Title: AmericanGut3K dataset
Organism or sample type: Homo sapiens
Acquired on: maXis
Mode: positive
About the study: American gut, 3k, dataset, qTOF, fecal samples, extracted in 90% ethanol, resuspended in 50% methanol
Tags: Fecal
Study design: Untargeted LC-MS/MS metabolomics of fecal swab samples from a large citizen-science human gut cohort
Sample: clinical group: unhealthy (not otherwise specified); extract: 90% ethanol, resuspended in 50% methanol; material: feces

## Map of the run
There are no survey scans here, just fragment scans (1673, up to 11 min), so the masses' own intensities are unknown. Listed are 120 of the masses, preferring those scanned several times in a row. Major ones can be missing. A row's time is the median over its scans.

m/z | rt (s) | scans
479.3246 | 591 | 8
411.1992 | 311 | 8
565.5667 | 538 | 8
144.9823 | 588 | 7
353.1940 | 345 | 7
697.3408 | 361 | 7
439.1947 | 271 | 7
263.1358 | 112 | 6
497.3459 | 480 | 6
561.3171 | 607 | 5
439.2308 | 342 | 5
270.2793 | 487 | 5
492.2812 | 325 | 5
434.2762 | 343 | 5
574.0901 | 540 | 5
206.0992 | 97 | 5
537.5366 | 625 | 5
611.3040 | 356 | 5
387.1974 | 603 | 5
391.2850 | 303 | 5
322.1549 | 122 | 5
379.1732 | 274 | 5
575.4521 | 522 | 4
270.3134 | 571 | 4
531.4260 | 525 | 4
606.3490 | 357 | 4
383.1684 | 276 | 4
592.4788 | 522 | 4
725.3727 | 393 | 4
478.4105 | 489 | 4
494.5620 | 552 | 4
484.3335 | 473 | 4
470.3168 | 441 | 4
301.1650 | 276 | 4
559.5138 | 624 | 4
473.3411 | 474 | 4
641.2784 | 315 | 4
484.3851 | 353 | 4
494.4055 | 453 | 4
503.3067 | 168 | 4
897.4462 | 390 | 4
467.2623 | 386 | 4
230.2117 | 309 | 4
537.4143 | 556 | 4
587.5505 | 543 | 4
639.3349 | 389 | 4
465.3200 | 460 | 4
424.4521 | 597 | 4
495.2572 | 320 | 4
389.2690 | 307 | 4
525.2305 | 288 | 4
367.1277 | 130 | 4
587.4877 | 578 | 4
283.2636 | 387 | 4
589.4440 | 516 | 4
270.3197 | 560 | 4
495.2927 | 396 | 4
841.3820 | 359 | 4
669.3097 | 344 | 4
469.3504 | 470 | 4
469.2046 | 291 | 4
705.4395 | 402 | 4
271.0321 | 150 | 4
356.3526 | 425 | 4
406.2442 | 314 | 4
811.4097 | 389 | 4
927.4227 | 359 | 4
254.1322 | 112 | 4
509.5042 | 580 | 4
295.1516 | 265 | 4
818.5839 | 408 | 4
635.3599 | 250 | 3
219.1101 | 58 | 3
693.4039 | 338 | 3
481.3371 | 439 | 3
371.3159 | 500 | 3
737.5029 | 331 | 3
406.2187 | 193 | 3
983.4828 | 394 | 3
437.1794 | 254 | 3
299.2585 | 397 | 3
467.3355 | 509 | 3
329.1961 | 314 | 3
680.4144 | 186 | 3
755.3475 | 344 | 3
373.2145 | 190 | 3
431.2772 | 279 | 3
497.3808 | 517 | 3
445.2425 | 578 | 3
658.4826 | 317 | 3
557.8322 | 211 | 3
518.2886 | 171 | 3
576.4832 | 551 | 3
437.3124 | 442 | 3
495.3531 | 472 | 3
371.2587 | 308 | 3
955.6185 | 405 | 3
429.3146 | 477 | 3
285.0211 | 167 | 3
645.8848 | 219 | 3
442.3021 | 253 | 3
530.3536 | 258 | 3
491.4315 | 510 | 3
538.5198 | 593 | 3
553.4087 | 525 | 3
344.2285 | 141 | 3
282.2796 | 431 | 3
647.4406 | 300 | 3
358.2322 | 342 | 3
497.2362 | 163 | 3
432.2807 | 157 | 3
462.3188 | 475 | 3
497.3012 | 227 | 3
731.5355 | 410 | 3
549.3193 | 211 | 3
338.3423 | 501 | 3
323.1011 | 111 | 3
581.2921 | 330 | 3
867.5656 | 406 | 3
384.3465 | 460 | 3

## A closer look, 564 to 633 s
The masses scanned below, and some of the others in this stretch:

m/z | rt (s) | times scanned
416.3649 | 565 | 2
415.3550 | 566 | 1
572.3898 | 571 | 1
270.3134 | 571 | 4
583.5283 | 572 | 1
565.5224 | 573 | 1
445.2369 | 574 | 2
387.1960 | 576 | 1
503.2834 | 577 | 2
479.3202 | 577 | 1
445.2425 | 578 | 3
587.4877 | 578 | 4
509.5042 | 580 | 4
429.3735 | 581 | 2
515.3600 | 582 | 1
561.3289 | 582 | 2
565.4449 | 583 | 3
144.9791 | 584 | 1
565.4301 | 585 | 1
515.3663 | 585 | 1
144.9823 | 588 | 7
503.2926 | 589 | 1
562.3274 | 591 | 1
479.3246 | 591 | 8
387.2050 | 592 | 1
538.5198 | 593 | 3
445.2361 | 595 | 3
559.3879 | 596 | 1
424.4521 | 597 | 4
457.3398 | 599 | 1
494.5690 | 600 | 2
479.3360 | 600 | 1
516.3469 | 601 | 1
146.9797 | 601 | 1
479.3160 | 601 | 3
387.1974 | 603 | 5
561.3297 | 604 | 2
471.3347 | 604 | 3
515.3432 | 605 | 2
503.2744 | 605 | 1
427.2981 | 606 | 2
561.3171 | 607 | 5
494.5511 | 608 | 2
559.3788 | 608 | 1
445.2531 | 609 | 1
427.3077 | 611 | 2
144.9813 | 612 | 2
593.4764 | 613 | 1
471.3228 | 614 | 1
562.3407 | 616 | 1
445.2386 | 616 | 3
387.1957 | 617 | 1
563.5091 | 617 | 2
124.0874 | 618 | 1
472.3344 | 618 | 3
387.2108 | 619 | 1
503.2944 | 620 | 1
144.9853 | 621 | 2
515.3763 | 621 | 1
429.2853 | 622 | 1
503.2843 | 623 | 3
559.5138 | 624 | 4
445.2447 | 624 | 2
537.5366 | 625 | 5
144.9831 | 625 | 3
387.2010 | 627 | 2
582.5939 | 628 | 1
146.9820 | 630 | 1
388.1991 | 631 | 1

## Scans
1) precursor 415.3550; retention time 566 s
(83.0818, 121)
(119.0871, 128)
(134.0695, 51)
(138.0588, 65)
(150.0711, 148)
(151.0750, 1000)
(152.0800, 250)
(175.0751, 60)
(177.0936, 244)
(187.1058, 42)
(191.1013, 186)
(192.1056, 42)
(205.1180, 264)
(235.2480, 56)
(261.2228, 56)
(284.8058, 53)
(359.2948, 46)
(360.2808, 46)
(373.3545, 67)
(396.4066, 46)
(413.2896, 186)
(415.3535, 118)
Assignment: Ion formula probably C28H47O2+. A better scan would help confirm this. Some main peaks are unassigned, so the spectrum may be mixed.

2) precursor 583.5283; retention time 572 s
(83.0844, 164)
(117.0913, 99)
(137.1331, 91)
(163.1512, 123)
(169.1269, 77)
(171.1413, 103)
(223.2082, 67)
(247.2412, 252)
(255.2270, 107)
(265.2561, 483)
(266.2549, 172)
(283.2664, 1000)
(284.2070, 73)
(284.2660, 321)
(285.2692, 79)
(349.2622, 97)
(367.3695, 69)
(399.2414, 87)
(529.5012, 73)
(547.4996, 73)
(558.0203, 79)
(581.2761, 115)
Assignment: Ion formula probably C36H71O5+. Some main peaks are unassigned, so the spectrum may be mixed.

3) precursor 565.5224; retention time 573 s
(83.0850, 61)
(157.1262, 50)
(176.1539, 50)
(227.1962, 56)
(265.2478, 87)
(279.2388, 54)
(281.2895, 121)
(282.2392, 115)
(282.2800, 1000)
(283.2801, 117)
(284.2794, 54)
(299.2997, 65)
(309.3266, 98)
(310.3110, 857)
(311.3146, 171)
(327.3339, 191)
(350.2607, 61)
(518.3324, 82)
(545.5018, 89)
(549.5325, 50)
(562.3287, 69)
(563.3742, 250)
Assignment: Ion formula probably C36H69O4+. A better scan would help confirm this. Some main peaks are unassigned, so the spectrum may be mixed.

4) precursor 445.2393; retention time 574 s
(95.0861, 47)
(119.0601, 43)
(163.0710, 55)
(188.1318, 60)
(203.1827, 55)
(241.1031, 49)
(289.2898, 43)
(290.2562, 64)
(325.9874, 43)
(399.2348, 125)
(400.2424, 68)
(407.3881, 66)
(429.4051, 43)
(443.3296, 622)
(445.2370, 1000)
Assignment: Ion formula probably C27H30FN4O+. A better scan would help confirm this.

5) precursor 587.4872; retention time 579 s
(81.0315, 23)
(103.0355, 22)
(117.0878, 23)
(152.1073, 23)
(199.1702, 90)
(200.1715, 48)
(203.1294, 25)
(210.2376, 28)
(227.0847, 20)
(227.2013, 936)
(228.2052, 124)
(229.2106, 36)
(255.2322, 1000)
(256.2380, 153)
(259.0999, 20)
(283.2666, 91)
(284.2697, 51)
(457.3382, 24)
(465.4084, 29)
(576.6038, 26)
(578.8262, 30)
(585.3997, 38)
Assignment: Ion formula probably C34H67O7+. A better scan would help confirm this. Estimated probability 0.86.
Peaks:
- 227.2013 C14H27O2+
- 255.2322 C16H31O2+

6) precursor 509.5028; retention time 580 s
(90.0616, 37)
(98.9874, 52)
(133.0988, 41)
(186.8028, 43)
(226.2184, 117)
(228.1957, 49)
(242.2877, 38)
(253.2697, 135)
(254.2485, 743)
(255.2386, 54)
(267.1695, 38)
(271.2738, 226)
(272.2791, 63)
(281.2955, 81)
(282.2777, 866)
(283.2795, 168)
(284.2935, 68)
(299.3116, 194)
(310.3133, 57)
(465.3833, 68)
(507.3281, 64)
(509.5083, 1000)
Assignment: Ranked ion formulas (unconfirmed): C32H65N2O2+ 0.24.

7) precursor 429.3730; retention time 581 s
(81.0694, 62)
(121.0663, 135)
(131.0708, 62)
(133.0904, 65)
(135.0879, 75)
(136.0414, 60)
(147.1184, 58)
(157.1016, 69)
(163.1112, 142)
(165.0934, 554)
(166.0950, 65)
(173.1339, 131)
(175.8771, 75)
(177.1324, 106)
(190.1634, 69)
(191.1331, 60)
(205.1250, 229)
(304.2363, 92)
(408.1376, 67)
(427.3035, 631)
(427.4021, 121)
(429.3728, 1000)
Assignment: Ion formula probably C29H49O2+.

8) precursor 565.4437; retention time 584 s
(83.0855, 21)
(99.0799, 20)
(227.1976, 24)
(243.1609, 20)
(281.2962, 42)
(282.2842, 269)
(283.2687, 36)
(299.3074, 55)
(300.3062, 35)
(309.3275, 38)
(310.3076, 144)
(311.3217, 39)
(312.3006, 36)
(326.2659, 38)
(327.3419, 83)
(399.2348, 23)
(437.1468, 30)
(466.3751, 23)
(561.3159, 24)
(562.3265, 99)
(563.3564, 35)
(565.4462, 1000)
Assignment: Ion formula probably C32H62NaO6+. This ion alone may not settle the call.

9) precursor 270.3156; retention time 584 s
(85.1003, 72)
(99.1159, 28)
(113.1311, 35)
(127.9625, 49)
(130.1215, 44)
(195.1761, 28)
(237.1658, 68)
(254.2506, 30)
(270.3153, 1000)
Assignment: The ion is C18H40N+.

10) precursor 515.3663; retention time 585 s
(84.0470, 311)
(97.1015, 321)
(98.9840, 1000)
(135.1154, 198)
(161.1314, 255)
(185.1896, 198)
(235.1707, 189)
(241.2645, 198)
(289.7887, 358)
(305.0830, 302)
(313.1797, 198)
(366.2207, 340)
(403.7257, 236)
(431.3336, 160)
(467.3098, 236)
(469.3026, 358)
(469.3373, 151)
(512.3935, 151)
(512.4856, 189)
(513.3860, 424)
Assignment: By mass alone: 161.1314 C12H17+, 97.1015 C7H13+.

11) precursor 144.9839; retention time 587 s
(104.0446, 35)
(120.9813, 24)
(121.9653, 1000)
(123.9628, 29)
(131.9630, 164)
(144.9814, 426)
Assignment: Ion formula probably C5H2N2NaS+. A better scan would help confirm this. Some main peaks are unassigned, so the spectrum may be mixed.

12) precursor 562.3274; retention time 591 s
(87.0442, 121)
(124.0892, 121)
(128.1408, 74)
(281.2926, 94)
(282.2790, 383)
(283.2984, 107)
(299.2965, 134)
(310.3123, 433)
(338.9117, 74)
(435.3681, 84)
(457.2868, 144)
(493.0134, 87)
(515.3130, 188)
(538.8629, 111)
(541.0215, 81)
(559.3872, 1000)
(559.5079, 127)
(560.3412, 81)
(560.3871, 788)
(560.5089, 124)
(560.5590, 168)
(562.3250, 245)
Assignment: By mass alone: 87.0442 C4H7O2+.

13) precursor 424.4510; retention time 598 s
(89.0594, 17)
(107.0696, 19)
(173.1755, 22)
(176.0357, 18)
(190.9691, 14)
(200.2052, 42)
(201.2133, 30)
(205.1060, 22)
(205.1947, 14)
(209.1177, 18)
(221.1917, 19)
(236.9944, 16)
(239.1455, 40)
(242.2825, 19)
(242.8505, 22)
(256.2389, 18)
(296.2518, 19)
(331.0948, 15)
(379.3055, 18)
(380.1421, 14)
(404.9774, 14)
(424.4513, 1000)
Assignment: Ion formula probably C28H58NO+. A better scan would help confirm this.

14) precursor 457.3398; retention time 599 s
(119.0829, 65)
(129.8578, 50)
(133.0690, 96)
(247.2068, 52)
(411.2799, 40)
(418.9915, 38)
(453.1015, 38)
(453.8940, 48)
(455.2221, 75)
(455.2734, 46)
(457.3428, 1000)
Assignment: Ion formula probably C24H51NaO4P+. This ion alone may not settle the call.

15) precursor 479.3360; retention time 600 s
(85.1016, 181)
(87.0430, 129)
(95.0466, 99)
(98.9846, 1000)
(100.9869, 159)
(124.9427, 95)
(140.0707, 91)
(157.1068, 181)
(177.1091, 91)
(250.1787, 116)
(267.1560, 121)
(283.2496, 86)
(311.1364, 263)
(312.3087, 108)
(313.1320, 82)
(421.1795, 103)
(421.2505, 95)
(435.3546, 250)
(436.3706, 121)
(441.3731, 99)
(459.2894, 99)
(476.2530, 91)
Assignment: Ion formula probably C26H48NaO6+. A better scan would help confirm this. Estimated probability 0.54.
Peaks:
- 85.1016 C6H13+
- 87.0430 C4H7O2+
- 95.0466 C4H8NaO+
- 267.1560 C13H24NaO4+

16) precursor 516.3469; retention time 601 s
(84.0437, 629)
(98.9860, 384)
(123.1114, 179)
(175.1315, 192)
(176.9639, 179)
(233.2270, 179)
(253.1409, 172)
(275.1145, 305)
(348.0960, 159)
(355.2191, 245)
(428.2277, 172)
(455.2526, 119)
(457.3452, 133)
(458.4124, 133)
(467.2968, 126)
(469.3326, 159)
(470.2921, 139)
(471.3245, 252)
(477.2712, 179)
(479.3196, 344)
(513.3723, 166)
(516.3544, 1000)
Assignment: Losses from the precursor: CH3NO to 471.3245. By mass alone: 84.0437 C4H6NO+.

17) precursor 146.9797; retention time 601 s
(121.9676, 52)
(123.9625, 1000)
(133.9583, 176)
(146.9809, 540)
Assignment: Likely inorganic or metal-containing ion. Estimated probability 0.80.

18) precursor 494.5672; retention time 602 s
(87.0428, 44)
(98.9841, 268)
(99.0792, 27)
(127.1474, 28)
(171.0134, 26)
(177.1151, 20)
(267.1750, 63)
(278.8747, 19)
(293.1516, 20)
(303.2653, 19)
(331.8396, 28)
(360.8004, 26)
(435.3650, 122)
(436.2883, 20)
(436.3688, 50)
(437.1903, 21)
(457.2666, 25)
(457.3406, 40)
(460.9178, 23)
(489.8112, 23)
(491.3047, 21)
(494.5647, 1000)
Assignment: Ion formula probably C34H72N+. A better scan would help confirm this.

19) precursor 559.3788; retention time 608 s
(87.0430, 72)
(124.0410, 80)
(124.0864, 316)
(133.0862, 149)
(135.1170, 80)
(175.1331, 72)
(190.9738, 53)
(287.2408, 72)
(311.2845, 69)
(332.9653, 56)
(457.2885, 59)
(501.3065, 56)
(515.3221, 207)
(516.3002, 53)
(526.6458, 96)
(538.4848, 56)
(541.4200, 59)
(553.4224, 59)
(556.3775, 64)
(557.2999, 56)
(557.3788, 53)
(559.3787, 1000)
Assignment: By mass alone: 135.1170 C10H15+, 87.0430 C4H7O2+.

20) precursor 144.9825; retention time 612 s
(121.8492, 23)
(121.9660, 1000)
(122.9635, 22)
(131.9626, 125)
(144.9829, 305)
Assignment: Likely inorganic or metal-containing ion. Estimated probability 0.80.

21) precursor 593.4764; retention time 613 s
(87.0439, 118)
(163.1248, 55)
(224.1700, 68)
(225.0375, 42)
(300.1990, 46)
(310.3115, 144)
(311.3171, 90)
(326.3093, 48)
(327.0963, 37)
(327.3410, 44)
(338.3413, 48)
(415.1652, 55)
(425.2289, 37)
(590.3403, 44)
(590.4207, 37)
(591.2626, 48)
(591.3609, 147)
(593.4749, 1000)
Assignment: Ion formula probably C36H65O6+. A better scan would help confirm this.

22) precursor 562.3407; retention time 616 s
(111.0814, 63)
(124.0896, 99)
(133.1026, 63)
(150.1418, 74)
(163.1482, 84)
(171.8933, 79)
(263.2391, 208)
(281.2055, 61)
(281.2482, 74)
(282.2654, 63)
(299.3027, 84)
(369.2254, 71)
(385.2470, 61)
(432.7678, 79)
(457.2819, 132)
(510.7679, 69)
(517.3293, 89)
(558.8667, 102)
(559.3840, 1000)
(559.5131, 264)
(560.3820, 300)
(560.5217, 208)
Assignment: By mass alone: 163.1482 C12H19+.

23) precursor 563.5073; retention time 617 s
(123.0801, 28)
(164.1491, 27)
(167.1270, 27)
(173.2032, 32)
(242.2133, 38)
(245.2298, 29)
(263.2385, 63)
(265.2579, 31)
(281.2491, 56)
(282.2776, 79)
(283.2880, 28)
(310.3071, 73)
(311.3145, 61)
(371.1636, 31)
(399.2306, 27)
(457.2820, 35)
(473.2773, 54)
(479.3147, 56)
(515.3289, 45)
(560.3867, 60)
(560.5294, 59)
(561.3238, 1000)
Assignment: The ion is C36H67O4+. A better scan would help confirm this. Some main peaks are unassigned, so the spectrum may be mixed.

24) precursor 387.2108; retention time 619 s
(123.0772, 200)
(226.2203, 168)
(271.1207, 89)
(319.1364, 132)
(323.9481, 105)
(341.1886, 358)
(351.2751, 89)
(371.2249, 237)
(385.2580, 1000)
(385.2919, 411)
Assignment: Ion formula probably C22H31N2O2S+. A better scan would help confirm this.

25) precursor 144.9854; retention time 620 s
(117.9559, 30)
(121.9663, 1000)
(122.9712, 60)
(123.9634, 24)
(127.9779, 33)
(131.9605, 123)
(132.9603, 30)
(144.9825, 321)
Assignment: Ion formula probably C5H2N2NaS+. Some main peaks are unassigned, so the spectrum may be mixed.

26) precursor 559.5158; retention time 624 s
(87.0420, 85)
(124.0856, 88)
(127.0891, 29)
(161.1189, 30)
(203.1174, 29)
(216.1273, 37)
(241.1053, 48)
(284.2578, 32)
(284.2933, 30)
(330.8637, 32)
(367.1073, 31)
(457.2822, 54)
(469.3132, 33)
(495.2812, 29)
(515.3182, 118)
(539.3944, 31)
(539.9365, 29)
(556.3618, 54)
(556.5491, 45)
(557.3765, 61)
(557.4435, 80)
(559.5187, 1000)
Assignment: Ion formula probably C34H68N2NaO2+. This ion alone may not settle the call.

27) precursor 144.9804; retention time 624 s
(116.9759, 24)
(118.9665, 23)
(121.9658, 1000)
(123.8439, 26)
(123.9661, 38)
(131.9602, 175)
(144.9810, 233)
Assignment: Likely inorganic or metal-containing ion. Estimated probability 0.80.

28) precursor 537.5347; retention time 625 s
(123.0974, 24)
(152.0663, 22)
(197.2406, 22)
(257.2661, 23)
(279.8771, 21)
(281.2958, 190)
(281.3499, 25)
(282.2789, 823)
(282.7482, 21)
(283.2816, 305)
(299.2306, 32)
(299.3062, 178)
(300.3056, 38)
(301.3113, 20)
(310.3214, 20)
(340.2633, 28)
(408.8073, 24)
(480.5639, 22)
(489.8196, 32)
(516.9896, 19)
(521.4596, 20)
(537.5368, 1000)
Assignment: C34H69N2O2+; most likely C34H68N2O2 as [M+H]+. No structure assigned. A better scan would help confirm this. Estimated probability 0.93.
Chance of each structure for C34H68N2O2 [M+H]+:
- N-[2-(hexadecanoylamino)ethyl]hexadecanamide, CCCCCCCCCCCCCCCC(=O)NCCNC(=O)CCCCCCCCCCCCCCC (0.45)
- other (0.55)
Peaks:
- 281.2958 C18H37N2+
- 282.2789 C18H36NO+
- 299.3062 C18H39N2O+
- 537.5368 C34H69N2O2+ precursor

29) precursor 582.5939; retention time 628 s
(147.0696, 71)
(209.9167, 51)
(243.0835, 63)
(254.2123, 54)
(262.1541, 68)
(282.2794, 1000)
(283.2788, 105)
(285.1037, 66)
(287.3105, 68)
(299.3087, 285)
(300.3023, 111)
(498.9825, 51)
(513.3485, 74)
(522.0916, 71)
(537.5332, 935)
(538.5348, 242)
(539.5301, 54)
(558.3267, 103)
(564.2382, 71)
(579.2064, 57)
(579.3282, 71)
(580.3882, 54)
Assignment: [M+NH4]+ of C36H72N2O2; a weak lead is N-[2-(hexadecanoylamino)ethyl]octadecanamide, CCCCCCCCCCCCCCCCCC(=O)NCCNC(=O)CCCCCCCCCCCCCCC or something close to it. A better scan would help confirm this. Estimated probability 0.52.
Peaks:
- 254.2123 C15H28NO2+
- 282.2794 C18H36NO+
- 537.5332 C34H69N2O2+ (C2H7N lost)

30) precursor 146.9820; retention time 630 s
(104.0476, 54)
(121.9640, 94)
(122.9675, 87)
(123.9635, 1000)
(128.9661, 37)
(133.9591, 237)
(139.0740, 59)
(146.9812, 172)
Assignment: Likely inorganic or metal-containing ion. Estimated probability 0.80.

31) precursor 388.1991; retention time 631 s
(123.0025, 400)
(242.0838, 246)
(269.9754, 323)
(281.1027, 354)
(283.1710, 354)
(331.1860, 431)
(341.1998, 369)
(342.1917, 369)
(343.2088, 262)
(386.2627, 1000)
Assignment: Ion formula probably C22H27N3NaO2+.

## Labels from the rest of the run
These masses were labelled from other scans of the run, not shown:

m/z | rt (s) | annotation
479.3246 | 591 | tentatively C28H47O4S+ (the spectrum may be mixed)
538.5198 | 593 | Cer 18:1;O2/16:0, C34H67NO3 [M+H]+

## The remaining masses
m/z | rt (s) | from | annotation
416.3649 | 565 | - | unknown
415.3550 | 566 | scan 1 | tentatively C28H47O2+ (the spectrum may be mixed)
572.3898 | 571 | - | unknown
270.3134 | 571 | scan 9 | probably C18H40N+
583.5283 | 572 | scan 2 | tentatively C36H71O5+ (the spectrum may be mixed)
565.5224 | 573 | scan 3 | tentatively C36H69O4+ (the spectrum may be mixed)
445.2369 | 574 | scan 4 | tentatively C27H30FN4O+
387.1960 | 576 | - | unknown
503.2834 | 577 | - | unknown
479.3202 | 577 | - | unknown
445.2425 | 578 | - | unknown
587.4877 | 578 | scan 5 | tentatively C34H67O7+
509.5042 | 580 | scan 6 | unknown
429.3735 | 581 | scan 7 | tentatively C29H49O2+
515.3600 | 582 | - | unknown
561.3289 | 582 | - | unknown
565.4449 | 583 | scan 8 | tentatively C32H62NaO6+
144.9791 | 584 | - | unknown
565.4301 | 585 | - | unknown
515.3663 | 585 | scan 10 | unknown
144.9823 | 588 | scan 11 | tentatively C5H2N2NaS+ (the spectrum may be mixed)
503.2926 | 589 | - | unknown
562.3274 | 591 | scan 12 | unknown
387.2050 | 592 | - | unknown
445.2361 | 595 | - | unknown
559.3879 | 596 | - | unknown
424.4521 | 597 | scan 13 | tentatively C28H58NO+
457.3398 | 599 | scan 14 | tentatively C24H51NaO4P+
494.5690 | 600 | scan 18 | tentatively C34H72N+
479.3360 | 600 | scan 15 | tentatively C26H48NaO6+
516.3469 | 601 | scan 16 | unknown
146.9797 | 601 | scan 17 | probably an inorganic or metal-containing ion
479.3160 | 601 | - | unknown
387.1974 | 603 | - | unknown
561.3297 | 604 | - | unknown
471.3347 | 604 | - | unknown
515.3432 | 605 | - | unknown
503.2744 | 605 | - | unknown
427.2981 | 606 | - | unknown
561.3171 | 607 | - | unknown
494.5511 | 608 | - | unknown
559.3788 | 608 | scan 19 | unknown
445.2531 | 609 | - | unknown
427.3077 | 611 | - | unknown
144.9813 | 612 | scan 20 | probably an inorganic or metal-containing ion
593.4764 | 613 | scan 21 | tentatively C36H65O6+
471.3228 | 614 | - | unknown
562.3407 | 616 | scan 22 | unknown
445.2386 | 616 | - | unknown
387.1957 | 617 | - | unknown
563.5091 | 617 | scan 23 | probably C36H67O4+ (the spectrum may be mixed)
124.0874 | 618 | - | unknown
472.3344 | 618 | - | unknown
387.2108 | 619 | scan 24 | tentatively C22H31N2O2S+
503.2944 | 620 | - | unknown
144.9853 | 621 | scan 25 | tentatively C5H2N2NaS+ (the spectrum may be mixed)
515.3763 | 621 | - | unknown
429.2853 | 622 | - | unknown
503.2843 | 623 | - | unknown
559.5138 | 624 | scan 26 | tentatively C34H68N2NaO2+
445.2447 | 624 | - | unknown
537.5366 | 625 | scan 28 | probably C34H68N2O2 [M+H]+
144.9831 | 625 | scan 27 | probably an inorganic or metal-containing ion
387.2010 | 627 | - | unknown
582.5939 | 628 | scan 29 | tentatively N-[2-(hexadecanoylamino)ethyl]octadecanamide or an isomer, C36H72N2O2 [M+NH4]+, usually a lab contaminant
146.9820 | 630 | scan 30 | probably an inorganic or metal-containing ion
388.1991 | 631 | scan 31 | tentatively C22H27N3NaO2+